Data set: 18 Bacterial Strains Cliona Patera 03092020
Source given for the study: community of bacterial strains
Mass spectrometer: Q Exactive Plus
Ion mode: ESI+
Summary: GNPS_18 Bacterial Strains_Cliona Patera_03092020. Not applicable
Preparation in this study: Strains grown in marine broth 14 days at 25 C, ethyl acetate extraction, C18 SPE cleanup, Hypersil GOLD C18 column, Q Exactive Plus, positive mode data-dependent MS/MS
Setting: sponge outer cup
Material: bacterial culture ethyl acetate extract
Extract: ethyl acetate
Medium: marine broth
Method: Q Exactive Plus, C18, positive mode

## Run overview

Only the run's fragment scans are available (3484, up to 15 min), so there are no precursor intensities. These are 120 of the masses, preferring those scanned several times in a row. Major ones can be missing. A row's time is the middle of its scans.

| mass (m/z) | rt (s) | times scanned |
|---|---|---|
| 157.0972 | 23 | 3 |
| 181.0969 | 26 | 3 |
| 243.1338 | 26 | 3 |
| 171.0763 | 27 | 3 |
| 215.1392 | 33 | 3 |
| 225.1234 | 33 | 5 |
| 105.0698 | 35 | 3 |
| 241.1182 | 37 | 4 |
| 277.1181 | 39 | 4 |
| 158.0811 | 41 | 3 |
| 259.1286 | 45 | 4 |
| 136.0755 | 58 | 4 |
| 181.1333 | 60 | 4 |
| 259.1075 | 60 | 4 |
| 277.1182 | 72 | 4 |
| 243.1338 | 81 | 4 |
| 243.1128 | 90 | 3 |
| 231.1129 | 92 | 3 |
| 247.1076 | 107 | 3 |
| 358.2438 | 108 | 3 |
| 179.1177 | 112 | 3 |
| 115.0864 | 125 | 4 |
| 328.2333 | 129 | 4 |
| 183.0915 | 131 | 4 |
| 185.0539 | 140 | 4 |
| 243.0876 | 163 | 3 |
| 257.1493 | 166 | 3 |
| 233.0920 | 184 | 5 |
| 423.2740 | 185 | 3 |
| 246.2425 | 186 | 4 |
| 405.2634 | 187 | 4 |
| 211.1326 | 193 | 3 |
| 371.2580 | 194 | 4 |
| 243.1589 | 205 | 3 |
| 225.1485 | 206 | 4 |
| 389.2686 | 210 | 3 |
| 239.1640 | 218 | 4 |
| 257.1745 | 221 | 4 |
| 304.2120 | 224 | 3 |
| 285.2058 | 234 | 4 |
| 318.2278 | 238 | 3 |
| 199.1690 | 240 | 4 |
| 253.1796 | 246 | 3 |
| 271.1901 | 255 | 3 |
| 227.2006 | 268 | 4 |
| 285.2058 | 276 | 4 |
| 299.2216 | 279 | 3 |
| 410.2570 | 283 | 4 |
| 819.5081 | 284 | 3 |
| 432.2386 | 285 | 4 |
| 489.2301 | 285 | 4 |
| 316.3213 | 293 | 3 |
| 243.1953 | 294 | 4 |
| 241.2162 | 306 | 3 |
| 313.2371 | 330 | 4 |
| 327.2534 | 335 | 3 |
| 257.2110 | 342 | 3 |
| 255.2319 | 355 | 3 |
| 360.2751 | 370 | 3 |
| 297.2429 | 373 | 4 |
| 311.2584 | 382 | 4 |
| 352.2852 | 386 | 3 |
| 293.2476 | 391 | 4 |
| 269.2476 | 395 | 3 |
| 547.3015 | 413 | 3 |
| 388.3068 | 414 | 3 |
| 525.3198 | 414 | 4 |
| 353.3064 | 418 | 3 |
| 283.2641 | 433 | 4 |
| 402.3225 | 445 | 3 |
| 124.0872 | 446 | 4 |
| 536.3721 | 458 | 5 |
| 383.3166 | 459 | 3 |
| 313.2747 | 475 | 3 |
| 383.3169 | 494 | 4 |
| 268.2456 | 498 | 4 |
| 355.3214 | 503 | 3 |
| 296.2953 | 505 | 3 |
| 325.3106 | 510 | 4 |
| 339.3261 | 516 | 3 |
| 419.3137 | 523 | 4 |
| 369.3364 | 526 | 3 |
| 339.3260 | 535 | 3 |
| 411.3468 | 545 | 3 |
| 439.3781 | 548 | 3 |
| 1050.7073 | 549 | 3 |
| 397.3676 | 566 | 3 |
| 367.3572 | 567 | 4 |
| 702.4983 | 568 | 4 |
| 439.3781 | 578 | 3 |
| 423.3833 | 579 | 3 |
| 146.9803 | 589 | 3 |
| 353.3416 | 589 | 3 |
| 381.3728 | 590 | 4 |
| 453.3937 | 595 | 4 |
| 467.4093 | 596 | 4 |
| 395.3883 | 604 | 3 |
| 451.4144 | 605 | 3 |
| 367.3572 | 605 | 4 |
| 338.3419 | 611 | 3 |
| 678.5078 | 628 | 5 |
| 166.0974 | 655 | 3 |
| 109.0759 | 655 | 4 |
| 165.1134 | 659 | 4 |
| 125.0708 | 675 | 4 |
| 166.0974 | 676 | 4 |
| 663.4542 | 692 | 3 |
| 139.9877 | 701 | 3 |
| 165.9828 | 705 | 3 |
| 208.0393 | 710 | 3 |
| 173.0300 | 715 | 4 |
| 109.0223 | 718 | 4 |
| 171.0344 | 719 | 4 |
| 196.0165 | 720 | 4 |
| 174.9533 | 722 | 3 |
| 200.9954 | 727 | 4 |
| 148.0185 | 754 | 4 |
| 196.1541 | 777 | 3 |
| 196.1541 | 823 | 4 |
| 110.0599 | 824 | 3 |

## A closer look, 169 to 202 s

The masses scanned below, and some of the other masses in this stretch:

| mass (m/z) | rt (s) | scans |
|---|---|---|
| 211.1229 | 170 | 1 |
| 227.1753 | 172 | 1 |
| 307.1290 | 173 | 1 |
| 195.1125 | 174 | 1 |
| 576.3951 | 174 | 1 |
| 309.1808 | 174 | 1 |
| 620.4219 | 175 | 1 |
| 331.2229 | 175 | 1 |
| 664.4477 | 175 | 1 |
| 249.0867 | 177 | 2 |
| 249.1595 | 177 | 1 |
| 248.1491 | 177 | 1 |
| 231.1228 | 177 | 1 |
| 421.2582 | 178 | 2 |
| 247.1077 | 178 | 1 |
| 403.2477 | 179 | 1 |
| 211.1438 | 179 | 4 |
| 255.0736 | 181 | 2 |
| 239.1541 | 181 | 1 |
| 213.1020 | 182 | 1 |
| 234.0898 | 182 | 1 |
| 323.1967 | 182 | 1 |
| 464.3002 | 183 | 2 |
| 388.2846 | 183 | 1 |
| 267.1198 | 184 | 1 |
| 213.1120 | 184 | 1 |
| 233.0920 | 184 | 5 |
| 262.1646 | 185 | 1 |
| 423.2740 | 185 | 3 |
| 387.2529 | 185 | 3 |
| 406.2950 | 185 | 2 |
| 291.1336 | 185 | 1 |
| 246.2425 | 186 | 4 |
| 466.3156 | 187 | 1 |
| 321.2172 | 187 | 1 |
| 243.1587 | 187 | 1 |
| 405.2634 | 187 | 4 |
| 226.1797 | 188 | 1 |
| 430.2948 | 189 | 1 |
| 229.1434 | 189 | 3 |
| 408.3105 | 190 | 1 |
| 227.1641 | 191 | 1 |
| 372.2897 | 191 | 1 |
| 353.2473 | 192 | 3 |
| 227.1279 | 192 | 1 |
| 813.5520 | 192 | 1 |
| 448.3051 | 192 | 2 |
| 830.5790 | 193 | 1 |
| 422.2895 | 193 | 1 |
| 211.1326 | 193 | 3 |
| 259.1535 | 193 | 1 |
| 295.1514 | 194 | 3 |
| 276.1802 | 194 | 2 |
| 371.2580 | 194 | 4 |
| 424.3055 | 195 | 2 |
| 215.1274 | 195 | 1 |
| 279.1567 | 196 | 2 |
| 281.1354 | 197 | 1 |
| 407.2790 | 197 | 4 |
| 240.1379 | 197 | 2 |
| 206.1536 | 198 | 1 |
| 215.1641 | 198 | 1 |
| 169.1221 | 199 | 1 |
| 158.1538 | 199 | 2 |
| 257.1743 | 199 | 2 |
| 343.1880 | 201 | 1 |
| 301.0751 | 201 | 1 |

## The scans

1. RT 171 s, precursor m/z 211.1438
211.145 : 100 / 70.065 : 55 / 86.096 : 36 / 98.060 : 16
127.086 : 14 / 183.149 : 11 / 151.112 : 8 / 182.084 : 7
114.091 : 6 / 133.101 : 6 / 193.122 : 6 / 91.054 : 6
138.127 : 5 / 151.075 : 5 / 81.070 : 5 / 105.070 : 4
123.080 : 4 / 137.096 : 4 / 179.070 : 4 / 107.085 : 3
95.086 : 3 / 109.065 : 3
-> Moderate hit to Cyclo(proline-leucine), CC(C)CC1NC(=O)C2CCCN2C1=O; C11H18N2O2 as [M+H]+. The formula is firmer than the structure.
Peak formulas, by exact mass: 70.065: C4H8N+ (loss of C7H11NO2); 86.096: C5H12N+ (loss of C6H7NO2); 98.060: C5H8NO+ (loss of C6H11NO); 114.091: C6H12NO+ (loss of C5H7NO); 127.086: C6H11N2O+ (loss of C5H8O); 138.127: C9H16N+ (loss of C2H3NO2); 183.149: C10H19N2O+ (loss of CO); 211.145: precursor

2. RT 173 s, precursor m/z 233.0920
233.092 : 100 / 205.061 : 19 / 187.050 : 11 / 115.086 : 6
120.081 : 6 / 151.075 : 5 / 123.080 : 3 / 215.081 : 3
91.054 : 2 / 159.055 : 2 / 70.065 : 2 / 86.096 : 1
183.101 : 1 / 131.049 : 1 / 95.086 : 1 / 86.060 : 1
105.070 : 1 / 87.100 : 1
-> The ion is C12H13N2O3+. (p = 1.00).
Peak formulas, by exact mass: 70.065: C4H8N+ (loss of C8H5NO3); 86.060: C4H8NO+ (loss of C8H5NO2); 91.054: C7H7+ (loss of C5H6N2O3); 105.070: C8H9+ (loss of C4H4N2O3); 120.081: C8H10N+ (loss of C4H3NO3); 123.080: C8H11O+ (loss of C4H2N2O2); 131.049: C9H7O+ (loss of C3H6N2O2); 151.075: C9H11O2+ (loss of C3H2N2O); 159.055: C9H7N2O+ (loss of C3H6O2); 187.050: C10H7N2O2+ (loss of C2H6O); 205.061: C10H9N2O3+ (loss of C2H4); 215.081: C12H11N2O2+ (loss of H2O); 233.092: precursor

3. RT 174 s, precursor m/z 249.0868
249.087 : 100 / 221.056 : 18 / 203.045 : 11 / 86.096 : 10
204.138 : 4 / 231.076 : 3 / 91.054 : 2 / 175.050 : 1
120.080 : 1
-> C12H13N2O4+; most likely C12H12N2O4 as [M+H]+. No structure assigned. (p = 0.94).
Peak formulas, by exact mass: 91.054: C7H7+ (loss of C5H6N2O4); 120.080: C8H10N+ (loss of C4H3NO4); 175.050: C9H7N2O2+ (loss of C3H6O2); 203.045: C10H7N2O3+ (loss of C2H6O); 221.056: C10H9N2O4+ (loss of C2H4); 231.076: C12H11N2O3+ (loss of H2O); 249.087: precursor
Ranked candidates for C12H12N2O4 [M+H]+: Hydroxynalidixic acid, CCn1cc(C(=O)O)c(=O)c2ccc(CO)nc21, p=10%; CCn1cc(C(=O)O)c(=O)c2cc(O)c(C)nc21, p=4%; something else, p=86%

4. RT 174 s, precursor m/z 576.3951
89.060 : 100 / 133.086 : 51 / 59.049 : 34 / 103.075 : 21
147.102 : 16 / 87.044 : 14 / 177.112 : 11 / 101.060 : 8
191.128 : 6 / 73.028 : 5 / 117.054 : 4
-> C26H58NO12+; most likely C26H54O12 as [M+NH4]+. No structure assigned. (p = 0.98).
Peak formulas, by exact mass: 59.049: C3H7O+; 73.028: C3H5O2+; 87.044: C4H7O2+; 89.060: C4H9O2+; 101.060: C5H9O2+; 103.075: C5H11O2+; 117.054: C5H9O3+; 133.086: C6H13O3+; 147.102: C7H15O3+; 177.112: C8H17O4+; 191.128: C9H19O4+
Ranked candidates for C26H54O12 [M+NH4]+: COCCOCCOCCOCCOCCOCCOCCOCCOCCOCCOCCOC(C)C, p=21%; CCCOCCOCCOCCOCCOCCOCCOCCOCCOCCOCCOCCOC, p=9%; CCCOCCOCCOCCOCC(COCCOCCOCCOC)OCCOCCOCCOC, p=4%; something else, p=66%

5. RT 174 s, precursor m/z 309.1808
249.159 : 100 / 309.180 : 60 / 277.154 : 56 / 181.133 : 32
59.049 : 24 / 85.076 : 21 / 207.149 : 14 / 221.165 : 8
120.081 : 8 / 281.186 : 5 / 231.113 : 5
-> C16H25N2O4+; most likely C16H24N2O4 as [M+H]+. No structure assigned. (p = 0.73).
Peak formulas, by exact mass: 59.049: C3H7O+; 85.076: C4H9N2+; 120.081: C8H10N+ (loss of C8H15NO4); 181.133: C10H17N2O+ (loss of C6H8O3); 207.149: C12H19N2O+ (loss of C4H6O3); 221.165: C13H21N2O+ (loss of C3H4O3); 231.113: C13H15N2O2+; 249.159: C14H21N2O2+ (loss of C2H4O2); 277.154: C15H21N2O3+ (loss of CH4O); 281.186: C15H25N2O3+ (loss of CO); 309.180: precursor

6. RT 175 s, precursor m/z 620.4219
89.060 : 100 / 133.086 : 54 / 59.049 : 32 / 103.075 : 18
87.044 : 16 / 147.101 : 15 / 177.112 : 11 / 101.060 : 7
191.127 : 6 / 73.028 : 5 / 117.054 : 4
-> C28H62NO13+; most likely C28H58O13 as [M+NH4]+. No structure assigned. (p = 0.96). Class: Organooxygen compounds.
Peak formulas, by exact mass: 59.049: C3H7O+; 73.028: C3H5O2+; 87.044: C4H7O2+; 89.060: C4H9O2+; 101.060: C5H9O2+; 103.075: C5H11O2+; 117.054: C5H9O3+; 133.086: C6H13O3+; 147.101: C7H15O3+; 177.112: C8H17O4+; 191.127: C9H19O4+

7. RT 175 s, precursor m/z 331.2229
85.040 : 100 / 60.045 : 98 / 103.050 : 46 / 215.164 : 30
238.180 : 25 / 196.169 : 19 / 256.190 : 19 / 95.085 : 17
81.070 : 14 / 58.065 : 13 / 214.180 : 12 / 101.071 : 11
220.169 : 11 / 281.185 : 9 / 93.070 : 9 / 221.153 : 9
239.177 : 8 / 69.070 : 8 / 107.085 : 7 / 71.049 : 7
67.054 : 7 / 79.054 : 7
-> Tentative composition C16H31N2O5+. (p = 0.57).
Peak formulas, by exact mass: 58.065: C3H8N+; 60.045: C2H6NO+; 67.054: C5H7+; 69.070: C5H9+; 71.049: C4H7O+; 79.054: C6H7+; 81.070: C6H9+; 85.040: C3H5N2O+; 93.070: C7H9+; 95.085: C7H11+; 101.071: C4H9N2O+; 103.050: C3H7N2O2+; 107.085: C8H11+; 196.169: C12H22NO+ (loss of C4H9NO4); 214.180: C12H24NO2+ (loss of C4H7NO3); 215.164: C12H23O3+ (loss of C4H8N2O2); 220.169: C14H22NO+; 221.153: C14H21O2+; 238.180: C14H24NO2+ (loss of C2H7NO3); 256.190: C14H26NO3+ (loss of C2H5NO2); 281.185: C15H25N2O3+

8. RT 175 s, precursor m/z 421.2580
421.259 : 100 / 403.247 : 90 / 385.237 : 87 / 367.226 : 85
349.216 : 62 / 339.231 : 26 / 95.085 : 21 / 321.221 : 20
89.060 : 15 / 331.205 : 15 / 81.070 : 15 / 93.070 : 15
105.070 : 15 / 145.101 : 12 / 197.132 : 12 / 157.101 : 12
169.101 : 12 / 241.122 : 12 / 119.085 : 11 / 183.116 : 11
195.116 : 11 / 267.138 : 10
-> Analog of Dehydrocholic acid (CC(CCC(=O)O)C1CCC2C3C(=O)CC4CC(=O)CCC4(C)C3CC(=O)C12C); mass difference +18.0106, +H2O. 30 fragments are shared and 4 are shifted. That gives C24H37O6+. Probably water added: a hydrated form, or a less dehydrated ion of the same compound; the site is not known. The link is tentative.
Peak formulas, by exact mass: 81.070: C6H9+; 93.070: C7H9+; 95.085: C7H11+; 105.070: C8H9+; 119.085: C9H11+; 145.101: C11H13+; 157.101: C12H13+; 169.101: C13H13+; 183.116: C14H15+; 195.116: C15H15+; 197.132: C15H17+; 321.221: C23H29O+; 331.205: C24H27O+; 339.231: C23H31O2+; 349.216: C24H29O2+; 367.226: C24H31O3+ (loss of 3 H2O); 385.237: C24H33O4+ (loss of 2 H2O); 403.247: C24H35O5+ (loss of H2O); 421.259: precursor

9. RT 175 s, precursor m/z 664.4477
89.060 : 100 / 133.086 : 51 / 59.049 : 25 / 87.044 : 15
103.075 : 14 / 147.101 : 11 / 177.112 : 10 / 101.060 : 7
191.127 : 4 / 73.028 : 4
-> C30H66NO14+; most likely C30H62O14 as [M+NH4]+. No structure assigned. (p = 0.97).
Peak formulas, by exact mass: 59.049: C3H7O+; 73.028: C3H5O2+; 87.044: C4H7O2+; 89.060: C4H9O2+; 101.060: C5H9O2+; 103.075: C5H11O2+; 133.086: C6H13O3+; 147.101: C7H15O3+; 177.112: C8H17O4+; 191.127: C9H19O4+

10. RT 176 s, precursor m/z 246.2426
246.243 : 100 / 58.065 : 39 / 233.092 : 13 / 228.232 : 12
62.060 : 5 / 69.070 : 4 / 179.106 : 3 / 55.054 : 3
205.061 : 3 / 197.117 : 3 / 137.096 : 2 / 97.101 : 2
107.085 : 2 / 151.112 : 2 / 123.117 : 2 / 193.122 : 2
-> C14H32NO2+; most likely C14H31NO2 as [M+H]+. No structure assigned. (p = 0.91).
Peak formulas, by exact mass: 55.054: C4H7+; 58.065: C3H8N+ (loss of C11H24O2); 62.060: C2H8NO+ (loss of C12H24O); 69.070: C5H9+; 97.101: C7H13+; 107.085: C8H11+; 123.117: C9H15+; 228.232: C14H30NO+ (loss of H2O); 246.243: precursor
Ranked candidates for C14H31NO2 [M+H]+: 2-hydroxy-N,N-dimethyldodecan-1-amine oxide, CCCCCCCCCCC(O)C[N+](C)(C)[O-], p=11%; something else, p=89%

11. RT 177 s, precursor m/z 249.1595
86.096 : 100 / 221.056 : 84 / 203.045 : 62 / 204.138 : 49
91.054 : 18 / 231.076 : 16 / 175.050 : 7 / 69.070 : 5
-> Tentative composition C14H21N2O2+. Another ion of the same compound would help confirm this. (p = 0.56).
Peak formulas, by exact mass: 69.070: C5H9+ (loss of C9H12N2O2); 86.096: C5H12N+ (loss of C9H9NO2); 91.054: C7H7+ (loss of C7H14N2O2); 204.138: C13H18NO+ (loss of CH3NO)

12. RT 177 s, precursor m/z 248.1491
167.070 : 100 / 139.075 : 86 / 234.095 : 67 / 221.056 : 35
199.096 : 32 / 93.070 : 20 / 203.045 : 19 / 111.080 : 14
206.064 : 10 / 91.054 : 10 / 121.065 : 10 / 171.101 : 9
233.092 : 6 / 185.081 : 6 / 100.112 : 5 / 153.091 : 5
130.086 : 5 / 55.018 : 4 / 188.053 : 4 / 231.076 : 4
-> C11H22NO5+; most likely C11H18O5 as [M+NH4]+. No structure assigned. (p = 0.99).
Peak formulas, by exact mass: 55.018: C3H3O+ (loss of C8H19NO4); 91.054: C7H7+; 93.070: C7H9+; 111.080: C7H11O+ (loss of C4H11NO4); 121.065: C8H9O+; 139.075: C8H11O2+; 153.091: C9H13O2+; 167.070: C9H11O3+; 171.101: C9H15O3+ (loss of C2H7NO2); 185.081: C9H13O4+; 199.096: C10H15O4+

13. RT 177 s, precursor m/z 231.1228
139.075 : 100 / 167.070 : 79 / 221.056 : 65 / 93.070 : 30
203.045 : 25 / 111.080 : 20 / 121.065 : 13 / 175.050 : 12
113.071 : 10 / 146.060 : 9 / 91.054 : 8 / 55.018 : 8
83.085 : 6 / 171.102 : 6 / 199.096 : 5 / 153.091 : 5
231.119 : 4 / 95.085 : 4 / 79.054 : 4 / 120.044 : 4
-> Appears at about the same time as scan 12, and together they fit one molecule, C11H18O5, as [M+NH4]+ there and [M+H]+ here. The ion is then C11H19O5+.
Peak formulas, by exact mass: 55.018: C3H3O+ (loss of C8H16O4); 79.054: C6H7+ (loss of C5H12O5); 83.085: C6H11+ (loss of C5H8O5); 91.054: C7H7+; 93.070: C7H9+ (loss of C4H10O5); 95.085: C7H11+ (loss of C4H8O5); 111.080: C7H11O+ (loss of C4H8O4); 121.065: C8H9O+; 139.075: C8H11O2+ (loss of C3H8O3); 153.091: C9H13O2+ (loss of C2H6O3); 167.070: C9H11O3+; 171.102: C9H15O3+ (loss of C2H4O2); 199.096: C10H15O4+ (loss of CH4O)
Ranked candidates for C11H18O5 [M+H]+: dimethyl 4-oxononanedioate, COC(=O)CCCCC(=O)CCC(=O)OC, p=33%; dimethyl (2R,5R)-2,5-dimethyl-4-oxoheptanedioate, COC(=O)CC(C)C(=O)CC(C)C(=O)OC, p=5%; something else, p=62%

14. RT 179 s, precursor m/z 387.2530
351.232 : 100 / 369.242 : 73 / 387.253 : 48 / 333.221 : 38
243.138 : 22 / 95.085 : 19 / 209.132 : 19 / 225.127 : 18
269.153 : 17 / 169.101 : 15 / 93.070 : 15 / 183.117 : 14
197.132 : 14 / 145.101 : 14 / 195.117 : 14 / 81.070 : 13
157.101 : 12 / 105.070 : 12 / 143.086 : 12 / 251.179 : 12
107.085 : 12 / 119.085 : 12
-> The ion is C24H35O4+. (p = 1.00). Class: Steroids and steroid derivatives.
Peak formulas, by exact mass: 81.070: C6H9+; 93.070: C7H9+; 95.085: C7H11+; 105.070: C8H9+; 107.085: C8H11+; 119.085: C9H11+; 143.086: C11H11+; 145.101: C11H13+; 157.101: C12H13+; 169.101: C13H13+; 183.117: C14H15+; 195.117: C15H15+ (loss of C9H20O4); 197.132: C15H17+ (loss of C9H18O4); 209.132: C16H17+ (loss of C8H18O4); 225.127: C16H17O+ (loss of C8H18O3); 243.138: C16H19O2+ (loss of C8H16O2); 251.179: C19H23+ (loss of C5H12O4); 269.153: C18H21O2+ (loss of C6H14O2); 333.221: C24H29O+ (loss of 3 H2O); 351.232: C24H31O2+ (loss of 2 H2O); 369.242: C24H33O3+ (loss of H2O); 387.253: precursor

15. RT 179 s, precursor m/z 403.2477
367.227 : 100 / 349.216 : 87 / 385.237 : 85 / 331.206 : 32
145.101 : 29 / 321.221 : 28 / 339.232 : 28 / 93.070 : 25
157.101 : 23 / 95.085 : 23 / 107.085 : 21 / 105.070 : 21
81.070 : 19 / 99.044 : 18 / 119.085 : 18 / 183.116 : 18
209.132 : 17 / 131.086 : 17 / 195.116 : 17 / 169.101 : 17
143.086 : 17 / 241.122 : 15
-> The ion is C24H35O5+. (p = 0.99).
Peak formulas, by exact mass: 81.070: C6H9+; 93.070: C7H9+; 95.085: C7H11+; 99.044: C5H7O2+; 105.070: C8H9+; 107.085: C8H11+; 119.085: C9H11+; 131.086: C10H11+; 143.086: C11H11+; 145.101: C11H13+; 157.101: C12H13+; 169.101: C13H13+; 183.116: C14H15+; 195.116: C15H15+; 209.132: C16H17+ (loss of C8H18O5); 241.122: C16H17O2+ (loss of C8H18O3); 321.221: C23H29O+; 331.206: C24H27O+; 339.232: C23H31O2+ (loss of CH2O2 + H2O); 349.216: C24H29O2+ (loss of 3 H2O); 367.227: C24H31O3+ (loss of 2 H2O); 385.237: C24H33O4+ (loss of H2O)

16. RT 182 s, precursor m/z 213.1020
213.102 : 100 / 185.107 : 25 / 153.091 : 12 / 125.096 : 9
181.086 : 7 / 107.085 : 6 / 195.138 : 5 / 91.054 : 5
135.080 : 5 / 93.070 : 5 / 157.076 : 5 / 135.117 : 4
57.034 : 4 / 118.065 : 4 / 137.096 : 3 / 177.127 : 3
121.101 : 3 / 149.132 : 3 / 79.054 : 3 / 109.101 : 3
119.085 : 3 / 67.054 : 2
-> Tentative composition C13H13N2O+. Another ion of the same compound would help confirm this.

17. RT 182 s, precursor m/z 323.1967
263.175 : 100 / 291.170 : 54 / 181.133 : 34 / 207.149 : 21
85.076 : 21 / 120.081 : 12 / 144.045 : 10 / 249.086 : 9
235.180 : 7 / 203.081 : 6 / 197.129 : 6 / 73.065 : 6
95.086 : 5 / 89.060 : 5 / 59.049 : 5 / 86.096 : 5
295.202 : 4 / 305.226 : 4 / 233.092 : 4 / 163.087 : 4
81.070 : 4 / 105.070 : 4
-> Neutral losses: CH4O to 291.170, C2H4O2 to 263.175. Tentative formulas, best first: C17H27N2O4+ 0.55. Assuming C17H27N2O4+: assigned product ions: 295.202 C16H27N2O3+, 291.170 C16H23N2O3+, 263.175 C15H23N2O2+, 235.180 C14H23N2O+, 207.149 C12H19N2O+, 197.129 C10H17N2O2+, 181.133 C10H17N2O+, 163.087 C9H11N2O+, 144.045 C9H6NO+, 120.081 C8H10N+, 105.070 C8H9+, 95.086 C7H11+, 86.096 C5H12N+, 85.076 C4H9N2+, 81.070 C6H9+, 73.065 C4H9O+, 59.049 C3H7O+. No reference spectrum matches.

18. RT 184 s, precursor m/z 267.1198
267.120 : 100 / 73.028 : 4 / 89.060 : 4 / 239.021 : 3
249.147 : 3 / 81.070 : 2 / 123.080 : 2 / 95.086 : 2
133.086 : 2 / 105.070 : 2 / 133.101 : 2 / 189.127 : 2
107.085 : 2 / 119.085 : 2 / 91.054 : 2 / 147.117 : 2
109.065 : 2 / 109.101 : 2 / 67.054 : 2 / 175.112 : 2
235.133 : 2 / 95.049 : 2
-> By mass alone: 133.086 C6H13O3+, 109.101 C8H13+, 107.085 C8H11+, 105.070 C8H9+, 95.086 C7H11+, 91.054 C7H7+, 89.060 C4H9O2+, 81.070 C6H9+, 73.028 C3H5O2+, 67.054 C5H7+. Possible markers: 133.086 (polyethylene glycol unit), 91.054 (benzyl or tropylium), 89.060 (polyethylene glycol unit). No confident formula. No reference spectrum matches.

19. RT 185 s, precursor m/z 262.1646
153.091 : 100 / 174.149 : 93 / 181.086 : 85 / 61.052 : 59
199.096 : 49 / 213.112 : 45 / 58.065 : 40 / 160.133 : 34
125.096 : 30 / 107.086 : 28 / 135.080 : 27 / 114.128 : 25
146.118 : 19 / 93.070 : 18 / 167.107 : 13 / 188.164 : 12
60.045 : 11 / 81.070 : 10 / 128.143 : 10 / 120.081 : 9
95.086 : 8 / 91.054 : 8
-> Tentative composition C12H24NO5+. (p = 0.83).
Peak formulas, by exact mass: 58.065: C3H8N+; 60.045: C2H6NO+; 81.070: C6H9+ (loss of C6H15NO5); 91.054: C7H7+; 93.070: C7H9+; 95.086: C7H11+ (loss of C5H13NO5); 107.086: C8H11+; 114.128: C7H16N+ (loss of C5H8O5); 120.081: C8H10N+; 125.096: C8H13O+ (loss of C4H11NO4); 128.143: C8H18N+ (loss of C4H6O5); 135.080: C9H11O+; 146.118: C7H16NO2+ (loss of C5H8O3); 153.091: C9H13O2+; 160.133: C8H18NO2+ (loss of C4H6O3); 167.107: C10H15O2+; 174.149: C9H20NO2+ (loss of C3H4O3); 181.086: C10H13O3+; 188.164: C10H22NO2+ (loss of C2H2O3); 199.096: C10H15O4+; 213.112: C11H17O4+

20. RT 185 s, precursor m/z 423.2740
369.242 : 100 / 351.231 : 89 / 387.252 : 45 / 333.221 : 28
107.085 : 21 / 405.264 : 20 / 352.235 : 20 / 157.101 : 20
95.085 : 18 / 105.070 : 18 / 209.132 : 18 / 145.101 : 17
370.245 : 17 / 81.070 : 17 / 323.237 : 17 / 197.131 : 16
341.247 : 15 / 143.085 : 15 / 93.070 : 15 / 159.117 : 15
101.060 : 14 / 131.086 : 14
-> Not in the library, but it fragments like 3-alpha-7-beta-12-keto (CC(CCC(=O)O)C1CCC2C3C(O)CC4CC(O)CCC4(C)C3CC(=O)C12C) offset by +15.9949 = +O. 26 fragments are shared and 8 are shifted. Ion C24H39O6+, neutral C24H38O6. The formula is firmer than the structure.
Peak formulas, by exact mass: 81.070: C6H9+; 93.070: C7H9+; 95.085: C7H11+; 105.070: C8H9+; 107.085: C8H11+; 131.086: C10H11+; 143.085: C11H11+; 145.101: C11H13+; 157.101: C12H13+; 159.117: C12H15+; 209.132: C16H17+; 323.237: C23H31O+; 333.221: C24H29O+; 341.247: C23H33O2+; 351.231: C24H31O2+; 369.242: C24H33O3+ (loss of 3 H2O); 387.252: C24H35O4+ (loss of 2 H2O); 405.264: C24H37O5+ (loss of H2O)

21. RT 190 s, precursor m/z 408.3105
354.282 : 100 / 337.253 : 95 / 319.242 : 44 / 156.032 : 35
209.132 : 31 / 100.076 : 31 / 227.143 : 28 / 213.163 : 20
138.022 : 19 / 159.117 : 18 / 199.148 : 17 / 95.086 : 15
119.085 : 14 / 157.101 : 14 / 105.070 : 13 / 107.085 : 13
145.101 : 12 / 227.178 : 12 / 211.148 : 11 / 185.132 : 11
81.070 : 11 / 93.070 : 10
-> C24H42NO4+; most likely C24H41NO4 as [M+H]+. No structure assigned. (p = 0.90). Class: Steroids and steroid derivatives.
Peak formulas, by exact mass: 81.070: C6H9+; 93.070: C7H9+; 95.086: C7H11+; 100.076: C5H10NO+; 105.070: C8H9+; 107.085: C8H11+; 119.085: C9H11+; 145.101: C11H13+; 157.101: C12H13+; 159.117: C12H15+; 185.132: C14H17+; 199.148: C15H19+; 209.132: C16H17+; 211.148: C16H19+; 213.163: C16H21+; 319.242: C24H31+; 337.253: C24H33O+
Ranked candidates for C24H41NO4 [M+H]+: CC(CCC(N)=O)C1CCC2C3C(O)CC4CC(O)CCC4(C)C3CC(O)C12C, p=45%; CC(CCC(=O)O)C1CCC2C3C(O)CC4CC(N)CCC4(C)C3CC(O)C12C, p=5%; something else, p=50%

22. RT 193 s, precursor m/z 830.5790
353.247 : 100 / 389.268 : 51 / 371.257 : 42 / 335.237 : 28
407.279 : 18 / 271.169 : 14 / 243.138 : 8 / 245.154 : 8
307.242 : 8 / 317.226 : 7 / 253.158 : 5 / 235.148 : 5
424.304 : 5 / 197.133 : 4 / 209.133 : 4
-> C48H80NO10+; most likely C24H38O5 as [2M+NH4]+. No structure assigned. Another ion of the same compound would help confirm this. (p = 0.74).
Peak formulas, by exact mass: 197.133: C15H17+; 209.133: C16H17+; 235.148: C18H19+; 243.138: C16H19O2+; 245.154: C16H21O2+; 253.158: C18H21O+; 271.169: C18H23O2+; 307.242: C23H31+; 317.226: C24H29+; 335.237: C24H31O+; 353.247: C24H33O2+; 371.257: C24H35O3+; 389.268: C24H37O4+; 407.279: C24H39O5+; 424.304: C24H42NO5+

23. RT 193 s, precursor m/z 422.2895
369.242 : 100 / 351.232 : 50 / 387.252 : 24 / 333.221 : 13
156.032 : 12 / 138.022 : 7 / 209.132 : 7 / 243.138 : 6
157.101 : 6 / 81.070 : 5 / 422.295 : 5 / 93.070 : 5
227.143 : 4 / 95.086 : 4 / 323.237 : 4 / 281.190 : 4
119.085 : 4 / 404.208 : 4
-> Tentative composition C24H40NO5+. (p = 0.71).
Peak formulas, by exact mass: 81.070: C6H9+; 93.070: C7H9+; 95.086: C7H11+; 119.085: C9H11+; 157.101: C12H13+; 209.132: C16H17+; 227.143: C16H19O+; 323.237: C23H31O+; 333.221: C24H29O+; 351.232: C24H31O2+; 369.242: C24H33O3+ (loss of 2 H2O + NH3); 387.252: C24H35O4+ (loss of H2O + NH3); 422.295: precursor
Ranked candidates for C24H36O5 [M+NH4]+: 12alpha-hydroxy-3,7-diketocholanic acid, CC(CCC(=O)O)C1CCC2C3C(=O)CC4CC(=O)CCC4(C)C3CC(O)C12C, p=24%; CC(CCC(=O)O)C1CCC2C3CC(=O)C4CC(=O)CCC4(C)C3CC(O)C12C, p=4%; something else, p=72%

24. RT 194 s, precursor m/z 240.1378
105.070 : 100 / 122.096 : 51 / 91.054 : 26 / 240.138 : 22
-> [M+H]+ of C16H17NO, probably 2-phenyl-N-(2-phenylethyl)acetamide, O=C(Cc1ccccc1)NCCc1ccccc1. (p = 0.72).
Peak formulas, by exact mass: 91.054: C7H7+ benzyl/tropylium; 105.070: C8H9+ (loss of C8H9NO); 122.096: C8H12N+ (loss of C8H6O); 240.138: precursor
Ranked candidates for C16H17NO [M+H]+: 2-phenyl-N-(2-phenylethyl)acetamide, O=C(Cc1ccccc1)NCCc1ccccc1, p=72%; something else, p=28%

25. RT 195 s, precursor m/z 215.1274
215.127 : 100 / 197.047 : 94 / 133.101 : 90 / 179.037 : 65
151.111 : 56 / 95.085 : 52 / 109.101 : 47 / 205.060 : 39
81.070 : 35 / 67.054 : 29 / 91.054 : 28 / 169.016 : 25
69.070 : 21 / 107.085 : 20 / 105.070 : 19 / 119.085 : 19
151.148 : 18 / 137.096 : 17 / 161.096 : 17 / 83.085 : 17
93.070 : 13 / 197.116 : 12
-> C11H19O4+; most likely C11H18O4 as [M+H]+. No structure assigned. A better scan would help confirm this. (p = 0.77).
Peak formulas, by exact mass: 67.054: C5H7+ (loss of C6H12O4); 69.070: C5H9+ (loss of C6H10O4); 81.070: C6H9+ (loss of C5H10O4); 83.085: C6H11+ (loss of C5H8O4); 91.054: C7H7+; 93.070: C7H9+ (loss of C4H10O4); 95.085: C7H11+ (loss of C4H8O4); 105.070: C8H9+; 107.085: C8H11+ (loss of C3H8O4); 109.101: C8H13+ (loss of C3H6O4); 119.085: C9H11+; 133.101: C10H13+; 137.096: C9H13O+ (loss of C2H6O3); 151.111: C10H15O+ (loss of CH2O2 + H2O); 161.096: C11H13O+ (loss of 3 H2O); 215.127: precursor

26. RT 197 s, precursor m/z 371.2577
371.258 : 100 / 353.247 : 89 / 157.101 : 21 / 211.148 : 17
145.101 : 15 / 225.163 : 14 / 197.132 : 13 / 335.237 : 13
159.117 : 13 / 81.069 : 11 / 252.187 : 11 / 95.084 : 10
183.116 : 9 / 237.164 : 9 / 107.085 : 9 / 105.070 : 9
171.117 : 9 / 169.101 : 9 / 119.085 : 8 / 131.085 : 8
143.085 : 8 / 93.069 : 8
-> Comes out with scan 22, and the two masses fit one molecule, C24H38O5, as [2M+NH4]+ there and [M+H-2H2O]+ here. That would make the ion C24H35O3+.
Peak formulas, by exact mass: 105.070: C8H9+; 107.085: C8H11+; 119.085: C9H11+; 131.085: C10H11+; 143.085: C11H11+; 145.101: C11H13+; 157.101: C12H13+; 159.117: C12H15+; 169.101: C13H13+; 171.117: C13H15+; 183.116: C14H15+ (loss of C10H20O3); 197.132: C15H17+ (loss of C9H18O3); 211.148: C16H19+ (loss of C8H16O3); 225.163: C17H21+ (loss of C7H14O3); 237.164: C18H21+ (loss of C6H14O3); 252.187: C19H24+•; 335.237: C24H31O+ (loss of 2 H2O); 353.247: C24H33O2+ (loss of H2O); 371.258: precursor

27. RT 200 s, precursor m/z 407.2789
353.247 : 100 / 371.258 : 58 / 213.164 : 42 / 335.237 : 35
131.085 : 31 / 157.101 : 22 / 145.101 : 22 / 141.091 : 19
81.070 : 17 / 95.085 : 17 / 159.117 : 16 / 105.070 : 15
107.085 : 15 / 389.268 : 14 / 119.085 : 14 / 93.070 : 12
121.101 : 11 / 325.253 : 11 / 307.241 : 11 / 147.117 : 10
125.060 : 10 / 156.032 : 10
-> Elutes with scan 22, and together they fit one molecule, C24H38O5, as [2M+NH4]+ there and [M+H]+ here. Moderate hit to 3-alpha-7-beta-12-keto, CC(CCC(=O)O)C1CCC2C3C(O)CC4CC(O)CCC4(C)C3CC(=O)C12C; C24H38O5 as [M+H]+. The formula is firmer than the structure.
Peak formulas, by exact mass: 81.070: C6H9+; 93.070: C7H9+; 95.085: C7H11+; 105.070: C8H9+; 107.085: C8H11+; 119.085: C9H11+; 131.085: C10H11+; 145.101: C11H13+; 147.117: C11H15+; 157.101: C12H13+; 159.117: C12H15+; 213.164: C16H21+ (loss of C8H18O5); 307.241: C23H31+; 325.253: C23H33O+; 335.237: C24H31O+; 353.247: C24H33O2+ (loss of 3 H2O); 371.258: C24H35O3+ (loss of 2 H2O); 389.268: C24H37O4+ (loss of H2O)

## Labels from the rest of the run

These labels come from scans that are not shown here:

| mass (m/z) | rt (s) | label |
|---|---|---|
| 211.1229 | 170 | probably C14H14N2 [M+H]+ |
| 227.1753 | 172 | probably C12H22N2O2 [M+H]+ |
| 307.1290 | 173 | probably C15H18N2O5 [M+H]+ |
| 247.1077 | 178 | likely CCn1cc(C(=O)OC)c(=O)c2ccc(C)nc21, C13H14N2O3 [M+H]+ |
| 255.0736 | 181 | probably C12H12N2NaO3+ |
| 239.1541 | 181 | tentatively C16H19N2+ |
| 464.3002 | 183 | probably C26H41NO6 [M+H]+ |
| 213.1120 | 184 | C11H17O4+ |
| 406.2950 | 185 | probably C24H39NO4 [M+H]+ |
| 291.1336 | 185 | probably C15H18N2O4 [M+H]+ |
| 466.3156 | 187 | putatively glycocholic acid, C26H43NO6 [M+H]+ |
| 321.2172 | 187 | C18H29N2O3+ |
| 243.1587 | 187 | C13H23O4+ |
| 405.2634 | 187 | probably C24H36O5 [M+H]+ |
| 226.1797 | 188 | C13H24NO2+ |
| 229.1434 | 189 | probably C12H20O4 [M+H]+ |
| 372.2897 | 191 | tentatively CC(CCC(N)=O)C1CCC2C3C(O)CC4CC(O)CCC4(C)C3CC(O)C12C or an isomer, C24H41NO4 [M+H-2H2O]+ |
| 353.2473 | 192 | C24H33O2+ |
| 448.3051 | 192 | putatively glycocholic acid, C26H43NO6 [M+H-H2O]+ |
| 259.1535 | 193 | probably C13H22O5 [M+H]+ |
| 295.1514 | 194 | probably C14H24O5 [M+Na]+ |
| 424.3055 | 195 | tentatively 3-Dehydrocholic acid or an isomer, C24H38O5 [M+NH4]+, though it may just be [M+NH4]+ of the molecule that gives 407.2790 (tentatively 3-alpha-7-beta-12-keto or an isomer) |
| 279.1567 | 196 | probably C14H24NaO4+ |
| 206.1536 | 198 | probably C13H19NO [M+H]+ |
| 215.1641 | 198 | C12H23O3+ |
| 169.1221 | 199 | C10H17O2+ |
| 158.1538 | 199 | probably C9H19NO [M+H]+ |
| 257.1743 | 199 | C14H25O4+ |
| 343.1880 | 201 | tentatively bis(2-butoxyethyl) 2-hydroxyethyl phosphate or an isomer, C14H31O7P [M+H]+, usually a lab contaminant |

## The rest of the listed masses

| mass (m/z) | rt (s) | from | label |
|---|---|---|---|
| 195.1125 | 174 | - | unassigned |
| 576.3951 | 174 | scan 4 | probably C26H54O12 [M+NH4]+, in a PEG-type series, so probably a contaminant |
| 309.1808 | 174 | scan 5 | probably C16H24N2O4 [M+H]+ |
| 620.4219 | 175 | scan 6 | probably C28H58O13 [M+NH4]+, in a PEG-type series, so probably a contaminant |
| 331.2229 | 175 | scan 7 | tentatively C16H31N2O5+ |
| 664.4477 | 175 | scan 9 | probably C30H62O14 [M+NH4]+, in a PEG-type series, so probably a contaminant |
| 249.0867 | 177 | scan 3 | probably C12H12N2O4 [M+H]+ |
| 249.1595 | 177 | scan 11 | tentatively C14H21N2O2+ |
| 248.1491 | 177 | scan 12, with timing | probably [M+NH4]+ of the molecule that gives 231.1228 (C11H18O5) |
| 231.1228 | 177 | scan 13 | probably C11H18O5 [M+H]+ |
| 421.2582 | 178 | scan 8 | C24H37O6+ |
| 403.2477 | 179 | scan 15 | C24H35O5+ |
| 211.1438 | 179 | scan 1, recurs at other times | tentatively Cyclo(proline-leucine) or an isomer, C11H18N2O2 [M+H]+ (perhaps background, or a peak's tail) |
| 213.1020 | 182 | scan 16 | tentatively C13H13N2O+ |
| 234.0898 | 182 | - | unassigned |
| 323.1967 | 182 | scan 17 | unassigned |
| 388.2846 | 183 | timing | probably [M+H-H2O]+ of the molecule that gives 406.2950 (C24H39NO4) |
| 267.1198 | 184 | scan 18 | unassigned |
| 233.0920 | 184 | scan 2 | C12H13N2O3+ |
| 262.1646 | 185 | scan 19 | tentatively C12H24NO5+ |
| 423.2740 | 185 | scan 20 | C24H39O6+ |
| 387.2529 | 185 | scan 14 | C24H35O4+ |
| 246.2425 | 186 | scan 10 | probably C14H31NO2 [M+H]+ |
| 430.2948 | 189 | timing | probably [M+H-2H2O]+ of the molecule that gives 466.3156 (putatively glycocholic acid) |
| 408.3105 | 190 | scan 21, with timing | probably [M+H]+ of the molecule that gives 372.2897 (C24H41NO4) |
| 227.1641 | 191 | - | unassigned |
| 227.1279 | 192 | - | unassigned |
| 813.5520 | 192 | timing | probably [2M+H]+ of the molecule that gives 407.2790 (tentatively 3-alpha-7-beta-12-keto or an isomer) |
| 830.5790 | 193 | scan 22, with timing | probably [2M+NH4]+ of the molecule that gives 407.2790 (tentatively 3-alpha-7-beta-12-keto or an isomer) |
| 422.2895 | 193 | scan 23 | tentatively C24H40NO5+ |
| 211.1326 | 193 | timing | probably [M+H-H2O]+ of the molecule that gives 229.1434 (C12H20O4) |
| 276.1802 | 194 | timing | probably [M+NH4]+ of the molecule that gives 259.1535 (C13H22O5) |
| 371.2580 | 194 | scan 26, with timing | probably [M+H-2H2O]+ of the molecule that gives 407.2790 (tentatively 3-alpha-7-beta-12-keto or an isomer) |
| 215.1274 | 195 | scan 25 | probably C11H18O4 [M+H]+ |
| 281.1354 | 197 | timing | probably [M+Na]+ of the molecule that gives 259.1535 (C13H22O5) |
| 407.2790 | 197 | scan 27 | tentatively 3-alpha-7-beta-12-keto or an isomer, C24H38O5 [M+H]+ |
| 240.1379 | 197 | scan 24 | likely 2-phenyl-N-(2-phenylethyl)acetamide, C16H17NO [M+H]+ |
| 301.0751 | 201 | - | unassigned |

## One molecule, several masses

- At 177 s, 2 masses probably come from one molecule, C11H18O5: 231.1228 [M+H]+ and 248.1491 [M+NH4]+.
- At 185 s, 2 masses probably come from one molecule, C24H39NO4: 406.2950 [M+H]+ and 388.2846 [M+H-H2O]+.
- At 187 s, 2 masses probably come from one molecule, putatively glycocholic acid (C26H43NO6): 466.3156 [M+H]+ and 430.2948 [M+H-2H2O]+.
- At 189 s, 2 masses probably come from one molecule, C12H20O4: 229.1434 [M+H]+ and 211.1326 [M+H-H2O]+.
- At 191 s, 2 masses probably come from one molecule, tentatively CC(CCC(N)=O)C1CCC2C3C(O)CC4CC(O)CCC4(C)C3CC(O)C12C or an isomer (C24H41NO4): 372.2897 [M+H-2H2O]+ and 408.3105 [M+H]+.
- At 193 s, 3 masses probably come from one molecule, C13H22O5: 259.1535 [M+H]+, 281.1354 [M+Na]+ and 276.1802 [M+NH4]+.
- At 197 s, 4 masses probably come from one molecule, tentatively 3-alpha-7-beta-12-keto or an isomer (C24H38O5): 407.2790 [M+H]+, 371.2580 [M+H-2H2O]+, 813.5520 [2M+H]+ and 830.5790 [2M+NH4]+.